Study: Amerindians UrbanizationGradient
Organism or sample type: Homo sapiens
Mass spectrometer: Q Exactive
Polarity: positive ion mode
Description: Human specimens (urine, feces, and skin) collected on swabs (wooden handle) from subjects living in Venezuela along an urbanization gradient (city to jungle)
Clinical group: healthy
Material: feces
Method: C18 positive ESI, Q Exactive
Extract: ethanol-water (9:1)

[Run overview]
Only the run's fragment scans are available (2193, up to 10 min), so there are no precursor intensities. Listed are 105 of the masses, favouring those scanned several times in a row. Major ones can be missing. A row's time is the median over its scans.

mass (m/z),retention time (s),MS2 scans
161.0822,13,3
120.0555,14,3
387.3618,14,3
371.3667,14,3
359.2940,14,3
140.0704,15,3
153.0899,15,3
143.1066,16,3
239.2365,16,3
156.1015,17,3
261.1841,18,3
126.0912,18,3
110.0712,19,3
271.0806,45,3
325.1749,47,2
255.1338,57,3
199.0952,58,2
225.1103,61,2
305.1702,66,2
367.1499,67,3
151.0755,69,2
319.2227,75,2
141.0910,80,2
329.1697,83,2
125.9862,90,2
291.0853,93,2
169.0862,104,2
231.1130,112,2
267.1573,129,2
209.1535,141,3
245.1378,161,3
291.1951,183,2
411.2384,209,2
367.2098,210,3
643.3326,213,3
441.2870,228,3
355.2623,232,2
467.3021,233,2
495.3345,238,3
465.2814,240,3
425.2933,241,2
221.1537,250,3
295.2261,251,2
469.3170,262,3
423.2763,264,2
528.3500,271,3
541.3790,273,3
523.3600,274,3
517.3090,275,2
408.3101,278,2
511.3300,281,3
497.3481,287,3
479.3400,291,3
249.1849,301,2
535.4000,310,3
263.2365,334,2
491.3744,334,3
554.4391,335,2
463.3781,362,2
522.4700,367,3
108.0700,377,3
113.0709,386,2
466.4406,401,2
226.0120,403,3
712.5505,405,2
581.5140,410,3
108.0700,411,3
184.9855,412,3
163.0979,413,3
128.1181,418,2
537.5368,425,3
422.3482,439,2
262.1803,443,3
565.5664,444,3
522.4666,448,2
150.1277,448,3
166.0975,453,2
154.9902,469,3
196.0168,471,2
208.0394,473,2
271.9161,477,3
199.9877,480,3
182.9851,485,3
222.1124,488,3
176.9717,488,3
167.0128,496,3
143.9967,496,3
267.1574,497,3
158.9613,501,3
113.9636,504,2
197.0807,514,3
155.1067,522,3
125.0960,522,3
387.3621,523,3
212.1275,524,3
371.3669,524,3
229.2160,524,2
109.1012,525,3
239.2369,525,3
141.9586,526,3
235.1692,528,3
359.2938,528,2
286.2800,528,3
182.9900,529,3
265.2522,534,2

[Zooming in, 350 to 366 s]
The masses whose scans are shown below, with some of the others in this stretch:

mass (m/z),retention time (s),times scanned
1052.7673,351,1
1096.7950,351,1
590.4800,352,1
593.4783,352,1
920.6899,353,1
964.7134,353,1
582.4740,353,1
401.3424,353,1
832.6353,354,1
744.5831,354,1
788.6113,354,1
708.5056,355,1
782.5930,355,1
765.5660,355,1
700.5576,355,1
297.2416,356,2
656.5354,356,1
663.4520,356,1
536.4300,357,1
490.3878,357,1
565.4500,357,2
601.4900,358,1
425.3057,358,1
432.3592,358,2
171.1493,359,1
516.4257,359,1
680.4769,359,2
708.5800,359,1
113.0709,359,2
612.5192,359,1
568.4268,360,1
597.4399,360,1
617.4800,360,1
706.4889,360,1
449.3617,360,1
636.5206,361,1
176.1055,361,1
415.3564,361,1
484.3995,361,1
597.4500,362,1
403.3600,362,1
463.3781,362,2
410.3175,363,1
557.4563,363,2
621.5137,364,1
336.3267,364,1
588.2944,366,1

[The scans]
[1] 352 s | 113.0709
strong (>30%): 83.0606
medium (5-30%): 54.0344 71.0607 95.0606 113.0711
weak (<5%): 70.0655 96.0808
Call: Ion formula C5H9N2O+; adduct and structure open.
Ranked candidates for C5H8N2O [M+H]+:
  24% 2H-pyrimidin-1-ylmethanol, OCN1C=CC=NC1
  3% N#CCCN1COC1 (in silico)
  73% none of these
Annotated peaks:
  54.0344 C3H4N+ (loss of C2H5NO)
  70.0655 C4H8N+ (loss of HNCO)
  71.0607 C3H7N2+ (loss of C2H2O)
  83.0606 C4H7N2+ (loss of CH2O)
  95.0606 C5H7N2+ (loss of H2O)
  113.0711 C5H9N2O+ (precursor)

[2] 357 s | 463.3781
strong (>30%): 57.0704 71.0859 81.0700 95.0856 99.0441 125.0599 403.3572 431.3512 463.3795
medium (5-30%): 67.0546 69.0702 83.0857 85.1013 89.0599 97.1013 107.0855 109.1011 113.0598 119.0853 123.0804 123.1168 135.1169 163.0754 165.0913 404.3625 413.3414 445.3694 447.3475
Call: Likely formula C29H50O4 ([M+H]+, ion C29H51O4+).
Annotated peaks:
  57.0704 C4H9+
  67.0546 C5H7+
  69.0702 C5H9+
  71.0859 C5H11+
  81.0700 C6H9+
  83.0857 C6H11+
  85.1013 C6H13+
  95.0856 C7H11+
  97.1013 C7H13+
  99.0441 C5H7O2+
  107.0855 C8H11+
  109.1011 C8H13+
  113.0598 C6H9O2+
  119.0853 C9H11+
  123.0804 C8H11O+
  123.1168 C9H15+
  125.0599 C7H9O2+
  163.0754 C10H11O2+
  165.0913 C10H13O2+
  403.3572 C27H47O2+ (loss of C2H4O2)
  413.3414 C28H45O2+
  431.3512 C28H47O3+ (loss of CH4O)
  445.3694 C29H49O3+ (loss of H2O)
  447.3475 C28H47O4+ (loss of CH4)
  463.3795 C29H51O4+ (precursor)

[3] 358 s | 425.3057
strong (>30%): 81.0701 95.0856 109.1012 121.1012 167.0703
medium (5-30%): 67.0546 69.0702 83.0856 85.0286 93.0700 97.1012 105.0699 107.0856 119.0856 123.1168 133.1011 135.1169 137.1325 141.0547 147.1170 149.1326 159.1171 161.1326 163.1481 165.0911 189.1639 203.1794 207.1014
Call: Likely formula C28H40O3 ([M+H]+, ion C28H41O3+). Class: Prenol lipids.
Ranked candidates for C28H40O3 [M+H]+:
  45% COC1=CC(=O)C(C)=C(CC=C(C)CCC=C(C)CCC=C(C)CCC=C(C)C)C1=O
  3% COC1=CC(=O)C(CC=C(C)CCC=C(C)CCC=C(C)CCC=C(C)C)=C(C)C1=O (in silico)
  52% none of these
Annotated peaks:
  67.0546 C5H7+
  69.0702 C5H9+
  81.0701 C6H9+
  83.0856 C6H11+
  85.0286 C4H5O2+
  93.0700 C7H9+
  95.0856 C7H11+
  97.1012 C7H13+
  105.0699 C8H9+
  107.0856 C8H11+
  109.1012 C8H13+
  119.0856 C9H11+
  123.1168 C9H15+
  137.1325 C10H17+
  141.0547 C7H9O3+
  147.1170 C11H15+
  149.1326 C11H17+
  159.1171 C12H15+
  161.1326 C12H17+
  163.1481 C12H19+
  165.0911 C10H13O2+
  167.0703 C9H11O3+
  189.1639 C14H21+
  203.1794 C15H23+
  207.1014 C12H15O3+

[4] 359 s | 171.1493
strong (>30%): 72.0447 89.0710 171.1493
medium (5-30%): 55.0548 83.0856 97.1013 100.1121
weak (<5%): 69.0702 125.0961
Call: Likely formula C9H18N2O ([M+H]+, ion C9H19N2O+).
Ranked candidates for C9H18N2O [M+H]+:
  28% 3-Cyclohexyl-1,1-dimethylurea, CN(C)C(=O)NC1CCCCC1
  72% none of these
Annotated peaks:
  55.0548 C4H7+ (loss of C5H12N2O)
  69.0702 C5H9+ (loss of C4H10N2O)
  72.0447 C3H6NO+ (loss of C6H13N)
  83.0856 C6H11+ (loss of C3H8N2O)
  89.0710 C3H9N2O+ (loss of C6H10)
  97.1013 C7H13+ (loss of C2H6N2O)
  100.1121 C6H14N+ (loss of C3H5NO)
  125.0961 C8H13O+ (loss of CH6N2)
  171.1493 C9H19N2O+ (precursor)

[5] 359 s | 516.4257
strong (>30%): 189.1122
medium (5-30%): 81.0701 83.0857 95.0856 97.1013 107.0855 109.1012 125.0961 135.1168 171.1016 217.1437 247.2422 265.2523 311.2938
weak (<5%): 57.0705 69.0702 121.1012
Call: Likely formula C29H54O6 ([M+NH4]+, ion C29H58NO6+). Class: Fatty Acyls.
Annotated peaks:
  57.0705 C4H9+
  69.0702 C5H9+
  81.0701 C6H9+
  83.0857 C6H11+
  95.0856 C7H11+
  97.1013 C7H13+
  107.0855 C8H11+
  109.1012 C8H13+
  125.0961 C8H13O+
  171.1016 C9H15O3+
  189.1122 C9H17O4+
  217.1437 C11H21O4+
  247.2422 C18H31+
  265.2523 C18H33O+
  311.2938 C20H39O2+

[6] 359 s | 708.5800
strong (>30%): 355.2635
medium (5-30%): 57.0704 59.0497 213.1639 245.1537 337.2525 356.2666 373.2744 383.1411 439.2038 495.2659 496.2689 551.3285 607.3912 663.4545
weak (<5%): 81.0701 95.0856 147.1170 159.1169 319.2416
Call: By mass alone: 59.0497 C3H7O+, 57.0704 C4H9+.

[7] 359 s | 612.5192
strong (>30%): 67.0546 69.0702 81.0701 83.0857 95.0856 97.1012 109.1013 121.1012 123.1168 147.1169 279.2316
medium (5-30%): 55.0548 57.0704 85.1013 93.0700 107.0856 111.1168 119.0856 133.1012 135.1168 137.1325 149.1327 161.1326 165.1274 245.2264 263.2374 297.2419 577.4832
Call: Probably FA 36:3;O4, C36H66O6, as [M+NH4]+.
Annotated peaks:
  55.0548 C4H7+
  57.0704 C4H9+
  67.0546 C5H7+
  69.0702 C5H9+
  81.0701 C6H9+
  83.0857 C6H11+
  85.1013 C6H13+
  93.0700 C7H9+
  95.0856 C7H11+
  97.1012 C7H13+
  107.0856 C8H11+
  109.1013 C8H13+
  111.1168 C8H15+
  119.0856 C9H11+
  123.1168 C9H15+
  137.1325 C10H17+
  147.1169 C11H15+
  149.1327 C11H17+
  161.1326 C12H17+
  165.1274 C11H17O+
  245.2264 C18H29+
  263.2374 C18H31O+
  279.2316 C18H31O2+
  297.2419 C18H33O3+
  577.4832 C36H65O5+ (loss of H2O + NH3)

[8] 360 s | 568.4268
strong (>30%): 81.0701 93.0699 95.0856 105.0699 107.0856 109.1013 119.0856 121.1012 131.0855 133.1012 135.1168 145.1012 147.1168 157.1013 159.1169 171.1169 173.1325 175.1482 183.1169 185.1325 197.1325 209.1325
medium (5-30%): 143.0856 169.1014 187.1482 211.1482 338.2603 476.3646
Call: By mass alone: 173.1325 C13H17+, 171.1169 C13H15+, 169.1014 C13H13+, 159.1169 C12H15+, 157.1013 C12H13+, 147.1168 C11H15+, 145.1012 C11H13+, 143.0856 C11H11+, 131.0855 C10H11+, 119.0856 C9H11+, 109.1013 C8H13+, 107.0856 C8H11+, 105.0699 C8H9+, 95.0856 C7H11+, 93.0699 C7H9+, 81.0701 C6H9+. Formula candidates: C36H59NO2P+, score 0.08.

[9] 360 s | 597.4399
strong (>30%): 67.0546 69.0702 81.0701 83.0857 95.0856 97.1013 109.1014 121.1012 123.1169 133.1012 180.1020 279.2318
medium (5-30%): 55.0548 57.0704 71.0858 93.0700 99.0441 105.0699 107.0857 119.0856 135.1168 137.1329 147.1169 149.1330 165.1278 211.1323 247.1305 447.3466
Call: By mass alone: 149.1330 C11H17+, 147.1169 C11H15+, 137.1329 C10H17+, 123.1169 C9H15+, 119.0856 C9H11+, 109.1014 C8H13+, 107.0857 C8H11+, 105.0699 C8H9+, 97.1013 C7H13+, 95.0856 C7H11+, 93.0700 C7H9+, 83.0857 C6H11+, 81.0701 C6H9+, 71.0858 C5H11+, 69.0702 C5H9+, 67.0546 C5H7+, 57.0704 C4H9+, 55.0548 C4H7+.

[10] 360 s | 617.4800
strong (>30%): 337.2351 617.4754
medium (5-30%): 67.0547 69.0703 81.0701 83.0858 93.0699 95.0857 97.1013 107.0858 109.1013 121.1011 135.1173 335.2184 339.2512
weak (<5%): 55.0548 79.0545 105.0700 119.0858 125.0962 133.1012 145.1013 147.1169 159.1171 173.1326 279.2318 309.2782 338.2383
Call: Formula candidates: C38H65O6+, score 0.74. If right, neutral C38H64O6, [M+H]+. If C38H65O6+: fragments: 339.2512 C20H35O4+, 337.2351 C20H33O4+, 309.2782 C20H37O2+, 279.2318 C18H31O2+, 173.1326 C13H17+, 159.1171 C12H15+, 147.1169 C11H15+, 145.1013 C11H13+, 125.0962 C8H13O+, 119.0858 C9H11+, 109.1013 C8H13+, 107.0858 C8H11+, 105.0700 C8H9+, 97.1013 C7H13+, 95.0857 C7H11+, 93.0699 C7H9+, 83.0858 C6H11+, 81.0701 C6H9+, 79.0545 C6H7+, 69.0703 C5H9+, 67.0547 C5H7+, 55.0548 C4H7+.

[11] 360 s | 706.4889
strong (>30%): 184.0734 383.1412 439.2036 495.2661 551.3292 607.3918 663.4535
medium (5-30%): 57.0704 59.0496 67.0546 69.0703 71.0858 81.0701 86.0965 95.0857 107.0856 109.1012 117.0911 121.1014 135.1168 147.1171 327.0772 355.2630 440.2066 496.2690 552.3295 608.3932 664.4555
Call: By mass alone: 147.1171 C11H15+, 109.1012 C8H13+, 107.0856 C8H11+, 95.0857 C7H11+, 86.0965 C5H12N+, 81.0701 C6H9+, 71.0858 C5H11+, 69.0703 C5H9+, 67.0546 C5H7+, 59.0496 C3H7O+, 57.0704 C4H9+.

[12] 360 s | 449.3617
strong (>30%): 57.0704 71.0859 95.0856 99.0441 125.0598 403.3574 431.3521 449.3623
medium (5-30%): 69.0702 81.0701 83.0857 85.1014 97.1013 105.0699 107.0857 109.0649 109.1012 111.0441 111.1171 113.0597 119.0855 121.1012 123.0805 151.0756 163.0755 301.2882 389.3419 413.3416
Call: Ion formula C28H49O4+; adduct and structure open.
Annotated peaks:
  57.0704 C4H9+
  69.0702 C5H9+
  71.0859 C5H11+
  81.0701 C6H9+
  83.0857 C6H11+
  85.1014 C6H13+
  95.0856 C7H11+
  97.1013 C7H13+
  99.0441 C5H7O2+
  105.0699 C8H9+
  107.0857 C8H11+
  109.0649 C7H9O+
  109.1012 C8H13+
  111.0441 C6H7O2+
  111.1171 C8H15+
  113.0597 C6H9O2+
  119.0855 C9H11+
  123.0805 C8H11O+
  125.0598 C7H9O2+
  151.0756 C9H11O2+
  163.0755 C10H11O2+
  301.2882 C22H37+ (loss of C6H12O4)
  389.3419 C26H45O2+ (loss of C2H4O2)
  403.3574 C27H47O2+ (loss of CH2O2)
  413.3416 C28H45O2+ (loss of 2 H2O)
  431.3521 C28H47O3+ (loss of H2O)
  449.3623 C28H49O4+ (precursor)

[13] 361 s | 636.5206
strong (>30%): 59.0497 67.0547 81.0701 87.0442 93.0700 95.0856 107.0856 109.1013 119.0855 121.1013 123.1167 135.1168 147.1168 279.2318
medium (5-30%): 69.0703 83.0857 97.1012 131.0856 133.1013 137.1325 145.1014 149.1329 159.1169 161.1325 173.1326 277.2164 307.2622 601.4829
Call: Ion formula probably C38H70NO6+.
Annotated peaks:
  59.0497 C3H7O+
  67.0547 C5H7+
  69.0703 C5H9+
  81.0701 C6H9+
  83.0857 C6H11+
  87.0442 C4H7O2+
  93.0700 C7H9+
  95.0856 C7H11+
  97.1012 C7H13+
  107.0856 C8H11+
  109.1013 C8H13+
  119.0855 C9H11+
  123.1167 C9H15+
  131.0856 C10H11+
  137.1325 C10H17+
  145.1014 C11H13+
  147.1168 C11H15+
  149.1329 C11H17+
  159.1169 C12H15+
  161.1325 C12H17+
  173.1326 C13H17+
  277.2164 C18H29O2+
  279.2318 C18H31O2+
  307.2622 C20H35O2+
  601.4829 C38H65O5+ (loss of H2O + NH3)

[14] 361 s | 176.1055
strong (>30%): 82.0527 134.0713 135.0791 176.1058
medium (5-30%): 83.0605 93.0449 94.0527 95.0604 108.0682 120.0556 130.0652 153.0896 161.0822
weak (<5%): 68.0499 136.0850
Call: Ion formula probably C11H14NO+. The call may need more than this one scan.

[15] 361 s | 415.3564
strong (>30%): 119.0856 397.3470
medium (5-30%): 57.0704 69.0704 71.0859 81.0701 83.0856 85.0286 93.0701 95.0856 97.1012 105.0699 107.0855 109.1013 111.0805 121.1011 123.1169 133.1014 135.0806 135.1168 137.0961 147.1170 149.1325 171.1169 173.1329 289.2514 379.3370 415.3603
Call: Ion formula C28H47O2+; adduct and structure open. Class: Steroids and steroid derivatives.
Annotated peaks:
  57.0704 C4H9+
  69.0704 C5H9+
  71.0859 C5H11+
  81.0701 C6H9+
  83.0856 C6H11+
  85.0286 C4H5O2+
  93.0701 C7H9+
  95.0856 C7H11+
  97.1012 C7H13+
  105.0699 C8H9+
  107.0855 C8H11+
  109.1013 C8H13+
  111.0805 C7H11O+
  119.0856 C9H11+
  123.1169 C9H15+
  135.0806 C9H11O+
  137.0961 C9H13O+
  147.1170 C11H15+
  149.1325 C11H17+
  171.1169 C13H15+
  173.1329 C13H17+
  289.2514 C20H33O+ (loss of C8H14O)
  379.3370 C28H43+ (loss of 2 H2O)
  397.3470 C28H45O+ (loss of H2O)
  415.3603 C28H47O2+ (precursor)

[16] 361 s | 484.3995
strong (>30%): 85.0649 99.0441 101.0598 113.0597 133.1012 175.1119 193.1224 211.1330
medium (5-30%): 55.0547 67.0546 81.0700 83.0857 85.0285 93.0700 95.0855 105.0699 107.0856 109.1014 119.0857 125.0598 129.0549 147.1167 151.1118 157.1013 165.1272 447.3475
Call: Likely formula C28H50O5 ([M+NH4]+, ion C28H54NO5+).
Annotated peaks:
  55.0547 C4H7+
  67.0546 C5H7+
  81.0700 C6H9+
  83.0857 C6H11+
  85.0285 C4H5O2+
  85.0649 C5H9O+
  93.0700 C7H9+
  95.0855 C7H11+
  99.0441 C5H7O2+
  101.0598 C5H9O2+
  105.0699 C8H9+
  107.0856 C8H11+
  109.1014 C8H13+
  113.0597 C6H9O2+
  119.0857 C9H11+
  125.0598 C7H9O2+
  129.0549 C6H9O3+
  147.1167 C11H15+
  151.1118 C10H15O+
  157.1013 C12H13+
  165.1272 C11H17O+
  175.1119 C12H15O+
  193.1224 C12H17O2+
  211.1330 C12H19O3+

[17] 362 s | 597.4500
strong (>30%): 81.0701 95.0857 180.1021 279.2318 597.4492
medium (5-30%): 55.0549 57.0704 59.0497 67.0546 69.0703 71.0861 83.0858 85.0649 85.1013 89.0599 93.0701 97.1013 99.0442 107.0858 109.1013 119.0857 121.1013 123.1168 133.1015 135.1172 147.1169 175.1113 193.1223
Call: Ion formula probably C38H61O5+. Another ion of the same compound would help confirm this.
Annotated peaks:
  55.0549 C4H7+
  57.0704 C4H9+
  59.0497 C3H7O+
  67.0546 C5H7+
  69.0703 C5H9+
  71.0861 C5H11+
  81.0701 C6H9+
  83.0858 C6H11+
  85.0649 C5H9O+
  85.1013 C6H13+
  93.0701 C7H9+
  95.0857 C7H11+
  97.1013 C7H13+
  99.0442 C5H7O2+
  107.0858 C8H11+
  109.1013 C8H13+
  119.0857 C9H11+
  123.1168 C9H15+
  147.1169 C11H15+
  175.1113 C12H15O+
  193.1223 C12H17O2+
  279.2318 C18H31O2+
  597.4492 C38H61O5+ (precursor)

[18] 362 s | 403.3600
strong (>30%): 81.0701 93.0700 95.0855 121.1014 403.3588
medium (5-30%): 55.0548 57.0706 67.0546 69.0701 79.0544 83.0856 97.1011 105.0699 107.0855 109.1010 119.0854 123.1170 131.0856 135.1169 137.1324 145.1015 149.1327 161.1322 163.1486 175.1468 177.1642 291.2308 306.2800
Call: Ion formula C27H47O2+; adduct and structure open.
Annotated peaks:
  55.0548 C4H7+
  57.0706 C4H9+
  67.0546 C5H7+
  69.0701 C5H9+
  79.0544 C6H7+
  81.0701 C6H9+
  83.0856 C6H11+
  93.0700 C7H9+
  95.0855 C7H11+
  97.1011 C7H13+
  105.0699 C8H9+
  107.0855 C8H11+
  109.1010 C8H13+
  119.0854 C9H11+
  123.1170 C9H15+
  131.0856 C10H11+
  137.1324 C10H17+
  145.1015 C11H13+
  149.1327 C11H17+
  161.1322 C12H17+
  163.1486 C12H19+
  177.1642 C13H21+
  291.2308 C19H31O2+ (loss of C8H16)
  403.3588 C27H47O2+ (precursor)

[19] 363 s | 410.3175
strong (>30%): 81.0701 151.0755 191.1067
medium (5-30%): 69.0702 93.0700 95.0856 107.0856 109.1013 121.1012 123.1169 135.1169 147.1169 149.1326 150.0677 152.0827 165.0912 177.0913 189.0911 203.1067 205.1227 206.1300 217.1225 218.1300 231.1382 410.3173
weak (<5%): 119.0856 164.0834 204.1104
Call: Level 4: C28H42O2+.
Annotated peaks:
  69.0702 C5H9+
  81.0701 C6H9+
  93.0700 C7H9+
  95.0856 C7H11+
  107.0856 C8H11+
  109.1013 C8H13+
  119.0856 C9H11+
  123.1169 C9H15+
  147.1169 C11H15+
  149.1326 C11H17+
  150.0677 C9H10O2+•
  151.0755 C9H11O2+
  165.0912 C10H13O2+
  177.0913 C11H13O2+
  189.0911 C12H13O2+
  191.1067 C12H15O2+
  203.1067 C13H15O2+
  205.1227 C13H17O2+
  206.1300 C13H18O2+•
  217.1225 C14H17O2+ (loss of C14H25)
  231.1382 C15H19O2+ (loss of C13H23)
  410.3173 C28H42O2+ (precursor)

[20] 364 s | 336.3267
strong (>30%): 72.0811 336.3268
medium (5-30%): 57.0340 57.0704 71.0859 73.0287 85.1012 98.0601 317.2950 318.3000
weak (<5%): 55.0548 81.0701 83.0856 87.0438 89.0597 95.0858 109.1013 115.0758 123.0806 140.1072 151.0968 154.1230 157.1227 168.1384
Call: Likely formula C22H41NO ([M+H]+, ion C22H42NO+). Class: Pyrrolidines.
Annotated peaks:
  55.0548 C4H7+
  57.0340 C3H5O+
  57.0704 C4H9+
  71.0859 C5H11+
  72.0811 C4H10N+
  81.0701 C6H9+
  83.0856 C6H11+
  85.1012 C6H13+
  95.0858 C7H11+
  98.0601 C5H8NO+
  109.1013 C8H13+
  123.0806 C8H11O+
  140.1072 C8H14NO+ (loss of C14H28)
  154.1230 C9H16NO+ (loss of C13H26)
  168.1384 C10H18NO+ (loss of C12H24)
  336.3268 C22H42NO+ (precursor)

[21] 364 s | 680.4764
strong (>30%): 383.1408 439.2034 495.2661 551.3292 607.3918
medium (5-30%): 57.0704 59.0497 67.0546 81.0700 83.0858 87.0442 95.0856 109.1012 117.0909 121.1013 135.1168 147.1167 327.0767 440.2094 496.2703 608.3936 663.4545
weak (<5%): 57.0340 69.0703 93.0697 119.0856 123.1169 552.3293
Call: [M+NH4]+ of C42H63O4P, probably Tris(2,4-di-tert-butylphenyl)phosphate, CC(C)(C)c1ccc(OP(=O)(Oc2ccc(C(C)(C)C)cc2C(C)(C)C)Oc2ccc(C(C)(C)C)cc2C(C)(C)C)c(C(C)(C)C)c1. Class: Organic phosphoric acids and derivatives.
Ranked candidates for C42H63O4P [M+NH4]+:
  83% Tris(2,4-di-tert-butylphenyl)phosphate, CC(C)(C)c1ccc(OP(=O)(Oc2ccc(C(C)(C)C)cc2C(C)(C)C)Oc2ccc(C(C)(C)C)cc2C(C)(C)C)c(C(C)(C)C)c1
  17% none of these
Annotated peaks:
  57.0340 C3H5O+
  57.0704 C4H9+ (piece *C(C)(C)C)
  59.0497 C3H7O+
  67.0546 C5H7+
  69.0703 C5H9+
  81.0700 C6H9+
  83.0858 C6H11+
  93.0697 C7H9+
  95.0856 C7H11+
  109.1012 C8H13+
  119.0856 C9H11+
  123.1169 C9H15+
  147.1167 C11H15+
  327.0767 C18H16O4P+
  383.1408 C22H24O4P+
  439.2034 C26H32O4P+
  495.2661 C30H40O4P+ (loss of C12H27N)
  551.3292 C34H48O4P+ (loss of C8H19N)
  607.3918 C38H56O4P+ (loss of C4H11N)
  663.4545 C42H64O4P+ (loss of NH3)

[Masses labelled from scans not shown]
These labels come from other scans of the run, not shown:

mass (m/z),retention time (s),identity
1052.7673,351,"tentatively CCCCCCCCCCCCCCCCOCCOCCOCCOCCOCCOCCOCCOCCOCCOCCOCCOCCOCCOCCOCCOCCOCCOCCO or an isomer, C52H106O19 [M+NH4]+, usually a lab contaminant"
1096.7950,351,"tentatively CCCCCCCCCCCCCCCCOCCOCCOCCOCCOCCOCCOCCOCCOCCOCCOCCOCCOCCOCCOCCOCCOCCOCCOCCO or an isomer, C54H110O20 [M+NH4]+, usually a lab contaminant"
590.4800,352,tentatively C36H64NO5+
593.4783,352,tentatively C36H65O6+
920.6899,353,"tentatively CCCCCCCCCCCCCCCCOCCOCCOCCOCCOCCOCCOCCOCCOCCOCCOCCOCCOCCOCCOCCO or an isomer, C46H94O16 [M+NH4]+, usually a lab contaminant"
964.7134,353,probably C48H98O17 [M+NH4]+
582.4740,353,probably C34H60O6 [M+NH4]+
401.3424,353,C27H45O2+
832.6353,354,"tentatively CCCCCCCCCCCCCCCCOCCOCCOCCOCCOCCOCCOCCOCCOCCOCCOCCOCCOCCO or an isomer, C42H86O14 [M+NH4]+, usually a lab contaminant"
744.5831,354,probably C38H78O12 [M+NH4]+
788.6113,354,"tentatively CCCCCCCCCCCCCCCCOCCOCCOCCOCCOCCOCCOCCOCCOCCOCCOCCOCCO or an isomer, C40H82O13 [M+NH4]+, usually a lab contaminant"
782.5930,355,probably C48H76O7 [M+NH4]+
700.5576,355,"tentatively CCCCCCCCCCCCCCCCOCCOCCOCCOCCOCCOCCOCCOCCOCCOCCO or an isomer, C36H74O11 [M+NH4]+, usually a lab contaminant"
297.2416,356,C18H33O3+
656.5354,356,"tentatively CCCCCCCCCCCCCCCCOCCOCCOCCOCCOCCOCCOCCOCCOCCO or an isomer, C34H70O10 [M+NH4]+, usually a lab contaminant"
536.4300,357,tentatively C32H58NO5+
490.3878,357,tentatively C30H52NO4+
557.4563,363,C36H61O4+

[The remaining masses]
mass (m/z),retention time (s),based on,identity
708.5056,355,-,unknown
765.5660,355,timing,probably [M+H]+ of the molecule that gives 782.5930 (C48H76O7)
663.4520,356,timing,"probably [M+H]+ of the molecule that gives 680.4769 (likely Tris(2,4-di-tert-butylphenyl)phosphate), usually a lab contaminant"
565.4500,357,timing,probably [M+H]+ of the molecule that gives 582.4740 (C34H60O6)
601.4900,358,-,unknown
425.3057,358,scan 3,probably C28H40O3 [M+H]+
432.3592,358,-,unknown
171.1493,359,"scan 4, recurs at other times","probably C9H18N2O [M+H]+ (perhaps background, or a peak's tail)"
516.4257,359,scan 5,probably C29H54O6 [M+NH4]+
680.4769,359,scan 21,"likely Tris(2,4-di-tert-butylphenyl)phosphate, C42H63O4P [M+NH4]+, usually a lab contaminant"
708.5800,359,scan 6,unknown
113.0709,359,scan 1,C5H9N2O+
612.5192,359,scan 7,"likely FA 36:3;O4, C36H66O6 [M+NH4]+"
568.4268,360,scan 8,unknown
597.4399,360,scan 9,unknown
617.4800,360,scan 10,unknown
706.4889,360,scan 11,unknown
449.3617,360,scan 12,C28H49O4+
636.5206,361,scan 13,tentatively C38H70NO6+
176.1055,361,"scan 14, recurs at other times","tentatively C11H14NO+ (perhaps background, or a peak's tail)"
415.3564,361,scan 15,C28H47O2+
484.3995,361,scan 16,probably C28H50O5 [M+NH4]+
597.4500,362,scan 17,tentatively C38H61O5+
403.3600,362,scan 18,C27H47O2+
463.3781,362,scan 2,probably C29H50O4 [M+H]+
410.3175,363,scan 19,C28H42O2+
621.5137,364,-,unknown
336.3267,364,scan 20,probably C22H41NO [M+H]+
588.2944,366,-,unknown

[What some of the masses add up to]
- At 353 s, 2 masses probably come from one molecule, C34H60O6: 582.4740 [M+NH4]+ and 565.4500 [M+H]+.
- At 355 s, 2 masses probably come from one molecule, C48H76O7: 782.5930 [M+NH4]+ and 765.5660 [M+H]+.
- At 359 s, 2 masses probably come from one molecule, likely Tris(2,4-di-tert-butylphenyl)phosphate (C42H63O4P), usually a lab contaminant: 680.4769 [M+NH4]+ and 663.4520 [M+H]+.